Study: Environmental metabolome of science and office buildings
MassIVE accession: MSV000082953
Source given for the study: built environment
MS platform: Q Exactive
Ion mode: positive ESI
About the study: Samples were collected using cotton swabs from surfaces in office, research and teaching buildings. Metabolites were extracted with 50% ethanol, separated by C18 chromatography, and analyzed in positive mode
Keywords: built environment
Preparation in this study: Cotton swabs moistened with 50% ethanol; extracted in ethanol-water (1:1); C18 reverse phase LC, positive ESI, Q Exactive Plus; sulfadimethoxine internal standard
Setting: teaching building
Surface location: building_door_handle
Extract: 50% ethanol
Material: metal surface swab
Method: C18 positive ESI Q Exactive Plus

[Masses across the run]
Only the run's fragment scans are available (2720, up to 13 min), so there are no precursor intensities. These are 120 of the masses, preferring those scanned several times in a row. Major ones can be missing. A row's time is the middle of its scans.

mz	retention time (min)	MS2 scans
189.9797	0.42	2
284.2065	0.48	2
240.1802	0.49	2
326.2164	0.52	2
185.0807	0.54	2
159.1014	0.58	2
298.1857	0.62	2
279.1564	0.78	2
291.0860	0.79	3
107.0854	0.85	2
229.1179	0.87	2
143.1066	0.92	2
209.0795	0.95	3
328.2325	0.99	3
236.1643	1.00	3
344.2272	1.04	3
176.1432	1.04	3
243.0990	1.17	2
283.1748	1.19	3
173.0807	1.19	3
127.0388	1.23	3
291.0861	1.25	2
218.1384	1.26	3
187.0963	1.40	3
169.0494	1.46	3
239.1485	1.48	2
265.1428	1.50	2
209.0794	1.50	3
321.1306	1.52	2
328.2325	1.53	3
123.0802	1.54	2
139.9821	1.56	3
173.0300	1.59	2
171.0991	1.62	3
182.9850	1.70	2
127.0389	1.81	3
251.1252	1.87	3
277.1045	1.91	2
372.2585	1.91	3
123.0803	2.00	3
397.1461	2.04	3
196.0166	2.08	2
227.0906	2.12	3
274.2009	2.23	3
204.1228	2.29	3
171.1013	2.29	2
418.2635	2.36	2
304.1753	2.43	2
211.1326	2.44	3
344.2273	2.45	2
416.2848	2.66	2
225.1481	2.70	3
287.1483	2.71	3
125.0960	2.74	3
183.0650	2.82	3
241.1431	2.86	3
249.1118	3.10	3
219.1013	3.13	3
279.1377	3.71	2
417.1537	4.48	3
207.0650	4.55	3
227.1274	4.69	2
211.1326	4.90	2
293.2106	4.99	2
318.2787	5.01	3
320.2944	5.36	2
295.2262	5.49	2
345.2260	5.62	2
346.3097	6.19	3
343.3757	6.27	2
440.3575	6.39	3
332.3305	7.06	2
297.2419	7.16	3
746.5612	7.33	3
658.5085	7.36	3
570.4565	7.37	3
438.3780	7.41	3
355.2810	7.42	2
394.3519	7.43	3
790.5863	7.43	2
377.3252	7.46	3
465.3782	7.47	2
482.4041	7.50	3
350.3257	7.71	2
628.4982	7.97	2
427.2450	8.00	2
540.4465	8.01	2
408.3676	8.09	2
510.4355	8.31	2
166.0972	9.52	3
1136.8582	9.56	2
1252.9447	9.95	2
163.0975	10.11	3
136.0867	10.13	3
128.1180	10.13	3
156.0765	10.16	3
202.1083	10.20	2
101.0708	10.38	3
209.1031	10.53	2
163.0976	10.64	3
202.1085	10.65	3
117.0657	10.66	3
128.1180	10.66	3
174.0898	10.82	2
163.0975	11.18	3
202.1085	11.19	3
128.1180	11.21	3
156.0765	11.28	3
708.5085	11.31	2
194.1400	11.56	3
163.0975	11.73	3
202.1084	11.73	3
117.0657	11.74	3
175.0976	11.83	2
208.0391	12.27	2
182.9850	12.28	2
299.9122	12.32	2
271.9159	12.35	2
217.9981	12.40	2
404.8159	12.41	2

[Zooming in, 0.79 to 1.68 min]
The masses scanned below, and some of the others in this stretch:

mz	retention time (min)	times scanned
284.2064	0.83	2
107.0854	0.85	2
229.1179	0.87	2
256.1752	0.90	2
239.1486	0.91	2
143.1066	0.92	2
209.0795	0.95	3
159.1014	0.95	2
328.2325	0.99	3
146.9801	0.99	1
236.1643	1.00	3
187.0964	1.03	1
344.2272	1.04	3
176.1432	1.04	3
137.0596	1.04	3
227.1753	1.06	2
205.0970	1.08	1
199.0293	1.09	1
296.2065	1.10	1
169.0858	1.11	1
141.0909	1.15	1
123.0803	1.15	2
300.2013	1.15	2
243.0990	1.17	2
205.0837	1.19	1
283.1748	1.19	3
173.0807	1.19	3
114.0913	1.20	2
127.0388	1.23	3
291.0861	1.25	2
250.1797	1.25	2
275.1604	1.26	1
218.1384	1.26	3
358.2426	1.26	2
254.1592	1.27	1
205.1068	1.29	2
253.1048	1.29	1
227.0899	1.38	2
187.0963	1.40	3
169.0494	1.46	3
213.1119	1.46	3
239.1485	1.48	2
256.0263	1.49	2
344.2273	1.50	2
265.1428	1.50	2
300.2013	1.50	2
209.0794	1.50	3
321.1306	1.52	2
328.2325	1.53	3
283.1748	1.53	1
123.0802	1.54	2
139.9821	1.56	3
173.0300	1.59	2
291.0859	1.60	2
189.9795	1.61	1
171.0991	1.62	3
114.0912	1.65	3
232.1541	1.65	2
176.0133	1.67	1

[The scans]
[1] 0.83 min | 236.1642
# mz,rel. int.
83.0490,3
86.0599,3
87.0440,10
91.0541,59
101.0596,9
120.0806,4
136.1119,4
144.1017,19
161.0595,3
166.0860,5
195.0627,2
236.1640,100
The ion is C14H22NO2+. Estimated probability 0.99.
Peaks: m/z 236.1640 C14H22NO2+ precursor; m/z 166.0860 C9H12NO2+; m/z 144.1017 C7H14NO2+; m/z 136.1119 C9H14N+; m/z 120.0806 C8H10N+; m/z 101.0596 C5H9O2+; m/z 91.0541 C7H7+; m/z 87.0440 C4H7O2+; m/z 86.0599 C4H8NO+; m/z 83.0490 C5H7O+
Structure candidates for C14H22NO2 [M]+, most likely first: C[N+](C)(CCCCC(=O)O)Cc1ccccc1 (in silico) (17%); something else (83%)

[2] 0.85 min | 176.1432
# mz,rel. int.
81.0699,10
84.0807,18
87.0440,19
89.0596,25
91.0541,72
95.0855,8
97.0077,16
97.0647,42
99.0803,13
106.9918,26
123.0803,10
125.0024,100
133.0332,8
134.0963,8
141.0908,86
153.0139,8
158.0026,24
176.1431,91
Ion formula probably C12H18N+. The call may need more than this one scan. Much of the strong signal is not assigned to this ion.

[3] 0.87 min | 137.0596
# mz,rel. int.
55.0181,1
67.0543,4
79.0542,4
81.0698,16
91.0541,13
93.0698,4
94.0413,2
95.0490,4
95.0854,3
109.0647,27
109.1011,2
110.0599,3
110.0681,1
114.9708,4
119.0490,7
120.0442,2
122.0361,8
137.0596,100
Ion C8H9O2+, likely [M+H]+ of C8H8O2; structure open. Estimated probability 0.80.
Peaks: m/z 137.0596 C8H9O2+ precursor; m/z 122.0361 C7H6O2+•; m/z 119.0490 C8H7O+; m/z 109.0647 C7H9O+; m/z 95.0490 C6H7O+; m/z 93.0698 C7H9+; m/z 91.0541 C7H7+; m/z 81.0698 C6H9+; m/z 79.0542 C6H7+; m/z 67.0543 C5H7+; m/z 55.0181 C3H3O+
Structure candidates for C8H8O2 [M+H]+, most likely first: 4-ethylcyclohexa-3,5-diene-1,2-dione, CCC1=CC(=O)C(=O)C=C1 (5%); 3-ethylcyclohexa-3,5-diene-1,2-dione, CCC1=CC=CC(=O)C1=O (5%); 2,6-Dimethylbenzoquinone, CC1=CC(=O)C=C(C)C1=O (4%); something else (86%)

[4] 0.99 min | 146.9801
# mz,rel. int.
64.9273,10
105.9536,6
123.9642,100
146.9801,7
Reads as magnesium adduct ion (MgC2H4N2O2Cl+). Estimated probability 0.69.

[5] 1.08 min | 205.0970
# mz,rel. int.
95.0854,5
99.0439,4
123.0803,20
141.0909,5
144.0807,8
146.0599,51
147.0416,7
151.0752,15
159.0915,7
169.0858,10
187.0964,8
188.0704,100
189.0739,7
Tentative: Tryptophan (C11H12N2O2, [M+H]+), NC(Cc1c[nH]c2ccccc12)C(=O)O, or a close isomer. Alternative with the same formula: O=C(O)CNCc1c[nH]c2ccccc12. Class: Indoles and derivatives.
Peaks: m/z 188.0704 C11H10NO2+; m/z 159.0915 C10H11N2+; m/z 146.0599 C9H8NO+; m/z 144.0807 C10H10N+

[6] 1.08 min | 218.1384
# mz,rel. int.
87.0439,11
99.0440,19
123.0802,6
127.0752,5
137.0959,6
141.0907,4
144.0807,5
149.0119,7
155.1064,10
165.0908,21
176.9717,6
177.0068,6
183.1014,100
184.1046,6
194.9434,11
The ion is C10H20NO4+. Estimated probability 1.00.
Peaks: m/z 183.1014 C10H15O3+; m/z 165.0908 C10H13O2+; m/z 155.1064 C9H15O2+; m/z 141.0907 C8H13O2+; m/z 137.0959 C9H13O+; m/z 127.0752 C7H11O2+; m/z 123.0802 C8H11O+; m/z 99.0440 C5H7O2+; m/z 87.0439 C4H7O2+

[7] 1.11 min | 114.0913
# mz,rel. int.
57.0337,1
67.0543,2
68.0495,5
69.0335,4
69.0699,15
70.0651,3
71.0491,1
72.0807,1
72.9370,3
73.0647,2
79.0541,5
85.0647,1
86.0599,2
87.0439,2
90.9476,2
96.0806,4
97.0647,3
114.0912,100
The ion is C6H12NO+. Estimated probability 1.00.
Peaks: m/z 114.0912 C6H12NO+ precursor; m/z 97.0647 C6H9O+; m/z 96.0806 C6H10N+; m/z 86.0599 C4H8NO+; m/z 85.0647 C5H9O+; m/z 79.0541 C6H7+; m/z 73.0647 C4H9O+; m/z 72.0807 C4H10N+; m/z 71.0491 C4H7O+; m/z 70.0651 C4H8N+; m/z 69.0699 C5H9+; m/z 69.0335 C4H5O+; m/z 68.0495 C4H6N+; m/z 67.0543 C5H7+; m/z 57.0337 C3H5O+

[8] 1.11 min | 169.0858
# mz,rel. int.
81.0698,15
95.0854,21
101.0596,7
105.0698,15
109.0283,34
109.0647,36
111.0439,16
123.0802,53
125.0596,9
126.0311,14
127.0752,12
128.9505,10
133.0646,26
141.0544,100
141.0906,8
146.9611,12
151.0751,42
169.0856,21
The ion is C9H13O3+. Estimated probability 1.00.
Peaks: m/z 169.0856 C9H13O3+ precursor; m/z 151.0751 C9H11O2+; m/z 141.0906 C8H13O2+; m/z 141.0544 C7H9O3+; m/z 133.0646 C9H9O+; m/z 127.0752 C7H11O2+; m/z 126.0311 C6H6O3+•; m/z 125.0596 C7H9O2+; m/z 123.0802 C8H11O+; m/z 111.0439 C6H7O2+; m/z 109.0647 C7H9O+; m/z 109.0283 C6H5O2+; m/z 105.0698 C8H9+; m/z 101.0596 C5H9O2+; m/z 95.0854 C7H11+; m/z 81.0698 C6H9+

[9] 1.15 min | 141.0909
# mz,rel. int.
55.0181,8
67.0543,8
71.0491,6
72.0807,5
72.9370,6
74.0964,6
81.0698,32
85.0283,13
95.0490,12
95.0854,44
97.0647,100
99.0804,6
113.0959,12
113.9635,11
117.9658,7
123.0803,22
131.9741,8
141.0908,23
The ion is C8H13O2+. Possibly formed in the source. Estimated probability 1.00.
Peaks: m/z 141.0908 C8H13O2+ precursor; m/z 123.0803 C8H11O+; m/z 113.0959 C7H13O+; m/z 99.0804 C6H11O+; m/z 97.0647 C6H9O+; m/z 95.0854 C7H11+; m/z 95.0490 C6H7O+; m/z 85.0283 C4H5O2+; m/z 81.0698 C6H9+; m/z 71.0491 C4H7O+; m/z 67.0543 C5H7+; m/z 55.0181 C3H3O+

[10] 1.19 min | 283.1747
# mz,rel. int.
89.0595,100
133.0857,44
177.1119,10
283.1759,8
Putatively Hexaethylene glycol (C12H26O7, [M+H]+): OCCOCCOCCOCCOCCOCCO Isomers are not excluded. Belongs to Organic oxygen compounds / Organooxygen compounds.
Peaks: m/z 283.1759 C12H27O7+ precursor; m/z 177.1119 C8H17O4+ from *CCOCCOCCOCCO; m/z 133.0857 C6H13O3+ from *CCOCCOCCO; m/z 89.0595 C4H9O2+ from *CCOCCO

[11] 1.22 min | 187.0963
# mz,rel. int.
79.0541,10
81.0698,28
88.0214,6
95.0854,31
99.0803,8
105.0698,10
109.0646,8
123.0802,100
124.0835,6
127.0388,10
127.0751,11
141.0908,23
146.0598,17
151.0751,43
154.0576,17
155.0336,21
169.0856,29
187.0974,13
The ion is C9H15O4+. Estimated probability 1.00.
Peaks: m/z 187.0974 C9H15O4+ precursor; m/z 169.0856 C9H13O3+; m/z 151.0751 C9H11O2+; m/z 141.0908 C8H13O2+; m/z 127.0751 C7H11O2+; m/z 127.0388 C6H7O3+; m/z 123.0802 C8H11O+; m/z 109.0646 C7H9O+; m/z 105.0698 C8H9+; m/z 99.0803 C6H11O+; m/z 95.0854 C7H11+; m/z 81.0698 C6H9+; m/z 79.0541 C6H7+

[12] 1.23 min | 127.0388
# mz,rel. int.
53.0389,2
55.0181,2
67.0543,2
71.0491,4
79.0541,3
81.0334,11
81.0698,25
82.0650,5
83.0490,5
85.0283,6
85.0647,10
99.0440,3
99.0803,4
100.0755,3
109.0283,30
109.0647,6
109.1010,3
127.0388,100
The ion is C6H7O3+. Estimated probability 1.00.
Peaks: m/z 127.0388 C6H7O3+ precursor; m/z 109.0283 C6H5O2+; m/z 99.0440 C5H7O2+; m/z 85.0283 C4H5O2+; m/z 83.0490 C5H7O+; m/z 81.0334 C5H5O+; m/z 71.0491 C4H7O+; m/z 55.0181 C3H3O+; m/z 53.0389 C4H5+

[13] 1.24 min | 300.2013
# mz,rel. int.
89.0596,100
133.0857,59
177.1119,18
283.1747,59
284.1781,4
Elutes with scan 10, and the two masses fit one molecule, C12H26O7, as [M+H]+ there and [M+NH4]+ here. Hexaethylene glycol, OCCOCCOCCOCCOCCOCCO; C12H26O7, [M+NH4]+. No standard was run. Estimated probability 0.94. Likely class: Organooxygen compounds.
Peaks: m/z 283.1747 C12H27O7+; m/z 133.0857 C6H13O3+ from *CCOCCOCCO; m/z 89.0596 C4H9O2+ from *CCOCCO
Structure candidates for C12H26O7 [M+NH4]+, most likely first: Hexaethylene glycol, OCCOCCOCCOCCOCCOCCO (94%); something else (6%)

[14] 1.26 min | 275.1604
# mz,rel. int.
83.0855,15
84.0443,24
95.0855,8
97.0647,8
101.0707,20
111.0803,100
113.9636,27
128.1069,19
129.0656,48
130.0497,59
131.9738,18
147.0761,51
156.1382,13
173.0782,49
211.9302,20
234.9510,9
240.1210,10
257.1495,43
Ion C12H23N2O5+, likely [M+H]+ of C12H22N2O5; structure open. Estimated probability 0.96. Likely class: Carboxylic acids and derivatives.
Peaks: m/z 257.1495 C12H21N2O4+; m/z 156.1382 C9H18NO+; m/z 147.0761 C5H11N2O3+; m/z 130.0497 C5H8NO3+; m/z 129.0656 C5H9N2O2+; m/z 128.1069 C7H14NO+; m/z 111.0803 C7H11O+; m/z 101.0707 C4H9N2O+; m/z 97.0647 C6H9O+; m/z 95.0855 C7H11+; m/z 84.0443 C4H6NO+; m/z 83.0855 C6H11+
Structure candidates for C12H22N2O5 [M+H]+, most likely first: N(2)-(3-hydroxy-3-methylhexanoyl)-glutamine, CCCC(C)(O)CC(=O)NC(CCC(N)=O)C(=O)O (10%); 5-amino-2-(3-hydroxyheptanoylamino)-5-oxopentanoic acid, CCCCC(O)CC(=O)NC(CCC(N)=O)C(=O)O (in silico) (3%); something else (87%)

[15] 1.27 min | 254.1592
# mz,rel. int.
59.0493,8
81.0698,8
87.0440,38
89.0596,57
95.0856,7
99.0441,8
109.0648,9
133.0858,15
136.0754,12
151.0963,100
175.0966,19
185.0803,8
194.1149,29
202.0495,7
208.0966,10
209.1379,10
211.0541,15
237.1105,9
Ion C10H24NO6+, likely [M+NH4]+ of C10H20O6; structure open. Estimated probability 0.94.
Peaks: m/z 209.1379 C9H21O5+; m/z 175.0966 C8H15O4+; m/z 151.0963 C6H15O4+; m/z 133.0858 C6H13O3+; m/z 109.0648 C7H9O+; m/z 99.0441 C5H7O2+; m/z 95.0856 C7H11+; m/z 89.0596 C4H9O2+; m/z 87.0440 C4H7O2+; m/z 81.0698 C6H9+; m/z 59.0493 C3H7O+

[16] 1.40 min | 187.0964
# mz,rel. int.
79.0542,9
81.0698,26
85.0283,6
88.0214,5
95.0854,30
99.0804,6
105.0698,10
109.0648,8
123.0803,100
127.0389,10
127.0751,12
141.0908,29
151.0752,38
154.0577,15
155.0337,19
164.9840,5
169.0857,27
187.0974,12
The ion is C9H15O4+. Estimated probability 1.00.
Peaks: m/z 187.0974 C9H15O4+ precursor; m/z 169.0857 C9H13O3+; m/z 151.0752 C9H11O2+; m/z 141.0908 C8H13O2+; m/z 127.0751 C7H11O2+; m/z 127.0389 C6H7O3+; m/z 123.0803 C8H11O+; m/z 109.0648 C7H9O+; m/z 105.0698 C8H9+; m/z 99.0804 C6H11O+; m/z 95.0854 C7H11+; m/z 85.0283 C4H5O2+; m/z 81.0698 C6H9+; m/z 79.0542 C6H7+

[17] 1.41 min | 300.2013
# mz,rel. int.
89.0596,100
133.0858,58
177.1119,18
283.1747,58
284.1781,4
Hexaethylene glycol, OCCOCCOCCOCCOCCOCCO; C12H26O7, [M+NH4]+. No standard was run. Estimated probability 0.94. Likely class: Organooxygen compounds.
Peaks: m/z 283.1747 C12H27O7+; m/z 133.0858 C6H13O3+ from *CCOCCOCCO; m/z 89.0596 C4H9O2+ from *CCOCCO
Structure candidates for C12H26O7 [M+NH4]+, most likely first: Hexaethylene glycol, OCCOCCOCCOCCOCCOCCO (94%); something else (6%)

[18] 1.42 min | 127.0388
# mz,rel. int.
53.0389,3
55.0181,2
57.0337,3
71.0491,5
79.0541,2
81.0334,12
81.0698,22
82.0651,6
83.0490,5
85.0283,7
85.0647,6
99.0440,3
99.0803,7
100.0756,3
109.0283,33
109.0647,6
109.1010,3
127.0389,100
The ion is C6H7O3+. Estimated probability 1.00.
Peaks: m/z 127.0389 C6H7O3+ precursor; m/z 109.0283 C6H5O2+; m/z 99.0440 C5H7O2+; m/z 85.0283 C4H5O2+; m/z 83.0490 C5H7O+; m/z 81.0334 C5H5O+; m/z 71.0491 C4H7O+; m/z 57.0337 C3H5O+; m/z 55.0181 C3H3O+; m/z 53.0389 C4H5+

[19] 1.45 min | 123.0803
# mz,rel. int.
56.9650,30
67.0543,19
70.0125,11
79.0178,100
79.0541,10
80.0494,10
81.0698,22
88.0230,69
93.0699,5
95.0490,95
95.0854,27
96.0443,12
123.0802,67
Ion C8H11O+, likely [M+H]+ of C8H10O; structure open. Estimated probability 0.93.
Peaks: m/z 123.0802 C8H11O+ precursor; m/z 95.0854 C7H11+; m/z 95.0490 C6H7O+; m/z 93.0699 C7H9+; m/z 81.0698 C6H9+; m/z 79.0541 C6H7+; m/z 79.0178 C5H3O+; m/z 67.0543 C5H7+

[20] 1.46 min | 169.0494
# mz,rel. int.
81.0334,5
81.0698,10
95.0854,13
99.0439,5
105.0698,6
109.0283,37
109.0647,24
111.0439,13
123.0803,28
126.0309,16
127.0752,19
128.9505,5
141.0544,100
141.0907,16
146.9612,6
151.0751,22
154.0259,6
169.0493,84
Ion C8H9O4+, likely [M+H]+ of C8H8O4; structure open. Estimated probability 0.98.
Peaks: m/z 169.0493 C8H9O4+ precursor; m/z 141.0544 C7H9O3+; m/z 126.0309 C6H6O3+•; m/z 111.0439 C6H7O2+; m/z 109.0283 C6H5O2+; m/z 99.0439 C5H7O2+; m/z 81.0698 C6H9+; m/z 81.0334 C5H5O+
Structure candidates for C8H8O4 [M+H]+, most likely first: 2,6-Dimethoxyquinone, COC1=CC(=O)C=C(OC)C1=O (18%); 2,5-Dimethoxy-1,4-benzoquinone, COC1=CC(=O)C(OC)=CC1=O (14%); 4,5-dimethoxycyclohexa-3,5-diene-1,2-dione, COC1=CC(=O)C(=O)C=C1OC (5%); 3,5-dimethoxycyclohexa-3,5-diene-1,2-dione, COC1=CC(=O)C(=O)C(OC)=C1 (4%); something else (59%)

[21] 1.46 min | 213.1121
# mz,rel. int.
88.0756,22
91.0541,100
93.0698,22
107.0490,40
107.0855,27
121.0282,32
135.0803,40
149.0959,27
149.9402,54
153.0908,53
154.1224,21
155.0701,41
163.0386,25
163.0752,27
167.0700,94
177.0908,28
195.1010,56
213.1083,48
The ion is C11H17O4+. Estimated probability 1.00.
Peaks: m/z 195.1010 C11H15O3+; m/z 177.0908 C11H13O2+; m/z 167.0700 C9H11O3+; m/z 163.0752 C10H11O2+; m/z 155.0701 C8H11O3+; m/z 153.0908 C9H13O2+; m/z 149.0959 C10H13O+; m/z 135.0803 C9H11O+; m/z 107.0855 C8H11+; m/z 107.0490 C7H7O+; m/z 93.0698 C7H9+; m/z 91.0541 C7H7+

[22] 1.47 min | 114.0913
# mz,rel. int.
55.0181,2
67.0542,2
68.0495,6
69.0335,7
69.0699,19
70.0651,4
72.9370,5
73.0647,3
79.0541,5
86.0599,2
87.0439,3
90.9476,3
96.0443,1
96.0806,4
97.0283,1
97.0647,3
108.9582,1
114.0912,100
The ion is C6H12NO+. Estimated probability 1.00.
Peaks: m/z 114.0912 C6H12NO+ precursor; m/z 97.0647 C6H9O+; m/z 96.0806 C6H10N+; m/z 86.0599 C4H8NO+; m/z 79.0541 C6H7+; m/z 73.0647 C4H9O+; m/z 70.0651 C4H8N+; m/z 69.0699 C5H9+; m/z 69.0335 C4H5O+; m/z 68.0495 C4H6N+; m/z 67.0542 C5H7+; m/z 55.0181 C3H3O+

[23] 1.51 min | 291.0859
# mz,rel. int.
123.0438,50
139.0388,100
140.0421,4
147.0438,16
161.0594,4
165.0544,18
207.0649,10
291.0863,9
C15H14O6, seen as [M+H]+. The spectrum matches epicatechin, Oc1cc(O)c2c(c1)OC(c1ccc(O)c(O)c1)C(O)C2 (MSI level 2). Alternative with the same formula: 3`,4,4`,5,7-Pentahydroxyflavan (Oc1cc(O)c2c(c1)OC(c1ccc(O)c(O)c1)CC2O). (Phenylpropanoids and polyketides / Flavonoids).
Peaks: m/z 291.0863 C15H15O6+ precursor; m/z 207.0649 C11H11O4+; m/z 165.0544 C9H9O3+; m/z 161.0594 C10H9O2+; m/z 147.0438 C9H7O2+; m/z 139.0388 C7H7O3+; m/z 123.0438 C7H7O2+

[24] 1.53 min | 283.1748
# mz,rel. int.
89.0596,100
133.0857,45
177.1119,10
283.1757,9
Appears at about the same time as scan 17, and the two masses fit one molecule, C12H26O7, as [M+NH4]+ there and [M+H]+ here. Hexaethylene glycol, C12H26O7, [M+H]+, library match (level 2). SMILES C(CO)OCCOCCOCCOCCOCCO. Class: Organic oxygen compounds > Organooxygen compounds.
Peaks: m/z 283.1757 C12H27O7+ precursor; m/z 177.1119 C8H17O4+ from *CCOCCOCCOCCO; m/z 133.0857 C6H13O3+ from *CCOCCOCCO; m/z 89.0596 C4H9O2+ from *CCOCCO

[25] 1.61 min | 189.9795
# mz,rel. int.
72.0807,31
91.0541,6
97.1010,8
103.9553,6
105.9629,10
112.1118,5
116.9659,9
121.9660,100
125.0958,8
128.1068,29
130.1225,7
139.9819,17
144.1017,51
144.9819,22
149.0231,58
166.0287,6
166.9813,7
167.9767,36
No confident match or formula.

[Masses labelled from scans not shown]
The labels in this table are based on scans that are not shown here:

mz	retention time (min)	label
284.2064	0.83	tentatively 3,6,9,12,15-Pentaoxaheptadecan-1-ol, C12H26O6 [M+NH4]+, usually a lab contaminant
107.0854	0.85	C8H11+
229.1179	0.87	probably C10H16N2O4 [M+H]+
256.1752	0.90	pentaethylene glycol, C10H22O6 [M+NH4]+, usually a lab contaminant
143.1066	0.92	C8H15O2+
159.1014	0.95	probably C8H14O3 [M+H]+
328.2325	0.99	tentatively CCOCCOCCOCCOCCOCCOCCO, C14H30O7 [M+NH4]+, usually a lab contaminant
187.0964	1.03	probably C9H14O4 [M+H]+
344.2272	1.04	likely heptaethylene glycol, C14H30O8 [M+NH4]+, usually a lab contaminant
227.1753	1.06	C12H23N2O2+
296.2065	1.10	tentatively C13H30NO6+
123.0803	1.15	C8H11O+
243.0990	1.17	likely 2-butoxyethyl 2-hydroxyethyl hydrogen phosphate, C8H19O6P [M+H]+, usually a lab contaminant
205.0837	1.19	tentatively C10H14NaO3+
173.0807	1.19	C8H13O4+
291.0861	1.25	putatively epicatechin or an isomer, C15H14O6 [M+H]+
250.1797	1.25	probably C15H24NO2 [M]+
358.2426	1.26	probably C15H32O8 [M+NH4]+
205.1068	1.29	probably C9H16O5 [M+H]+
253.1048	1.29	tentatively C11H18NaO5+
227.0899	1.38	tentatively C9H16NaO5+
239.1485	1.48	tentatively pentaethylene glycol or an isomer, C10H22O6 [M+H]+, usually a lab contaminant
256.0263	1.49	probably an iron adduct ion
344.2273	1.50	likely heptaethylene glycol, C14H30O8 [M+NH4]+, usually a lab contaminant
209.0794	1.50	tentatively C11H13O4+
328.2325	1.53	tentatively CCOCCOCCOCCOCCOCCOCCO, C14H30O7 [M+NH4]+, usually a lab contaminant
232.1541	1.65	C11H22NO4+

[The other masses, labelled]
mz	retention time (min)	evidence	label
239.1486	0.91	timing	probably [M+H]+ of the molecule that gives 256.1752 (pentaethylene glycol), usually a lab contaminant
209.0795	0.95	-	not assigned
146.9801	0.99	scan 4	probably a magnesium adduct ion
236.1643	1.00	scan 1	C14H22NO2+
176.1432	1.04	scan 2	tentatively C12H18N+ (the spectrum may be mixed)
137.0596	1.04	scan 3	probably C8H8O2 [M+H]+
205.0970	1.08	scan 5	tentatively Tryptophan or an isomer, C11H12N2O2 [M+H]+
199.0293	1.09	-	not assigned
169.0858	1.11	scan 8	C9H13O3+
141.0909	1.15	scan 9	C8H13O2+
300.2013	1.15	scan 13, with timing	probably [M+NH4]+ of the molecule that gives 283.1748 (putatively Hexaethylene glycol), usually a lab contaminant
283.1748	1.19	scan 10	putatively Hexaethylene glycol, C12H26O7 [M+H]+, usually a lab contaminant
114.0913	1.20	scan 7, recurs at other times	C6H12NO+ (perhaps background, or a peak's tail)
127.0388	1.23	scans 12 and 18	C6H7O3+
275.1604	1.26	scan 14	probably C12H22N2O5 [M+H]+
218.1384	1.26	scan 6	C10H20NO4+
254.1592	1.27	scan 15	probably C10H20O6 [M+NH4]+
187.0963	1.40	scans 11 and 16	C9H15O4+
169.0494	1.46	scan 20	probably C8H8O4 [M+H]+
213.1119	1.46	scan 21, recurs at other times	C11H17O4+ (perhaps background, or a peak's tail)
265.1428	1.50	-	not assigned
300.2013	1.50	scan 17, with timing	probably [M+NH4]+ of the molecule that gives 283.1748 (putatively Hexaethylene glycol), usually a lab contaminant
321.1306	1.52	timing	probably [M+K]+ of the molecule that gives 283.1748 (putatively Hexaethylene glycol), usually a lab contaminant
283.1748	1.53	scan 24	putatively Hexaethylene glycol, C12H26O7 [M+H]+, usually a lab contaminant
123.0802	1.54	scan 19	probably C8H10O [M+H]+
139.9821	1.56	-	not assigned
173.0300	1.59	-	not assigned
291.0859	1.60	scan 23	putatively epicatechin or an isomer, C15H14O6 [M+H]+
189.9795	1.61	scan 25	not assigned
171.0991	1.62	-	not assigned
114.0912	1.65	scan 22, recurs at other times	C6H12NO+ (perhaps background, or a peak's tail)
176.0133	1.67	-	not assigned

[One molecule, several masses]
- At 0.90 min, 2 masses probably come from one molecule, pentaethylene glycol (C10H22O6), usually a lab contaminant: 256.1752 [M+NH4]+ and 239.1486 [M+H]+.
- At 1.19 min, 2 masses probably come from one molecule, putatively Hexaethylene glycol (C12H26O7), usually a lab contaminant: 283.1748 [M+H]+ and 300.2013 [M+NH4]+.
- At 1.53 min, 3 masses probably come from one molecule, putatively Hexaethylene glycol (C12H26O7), usually a lab contaminant: 283.1748 [M+H]+, 300.2013 [M+NH4]+ and 321.1306 [M+K]+.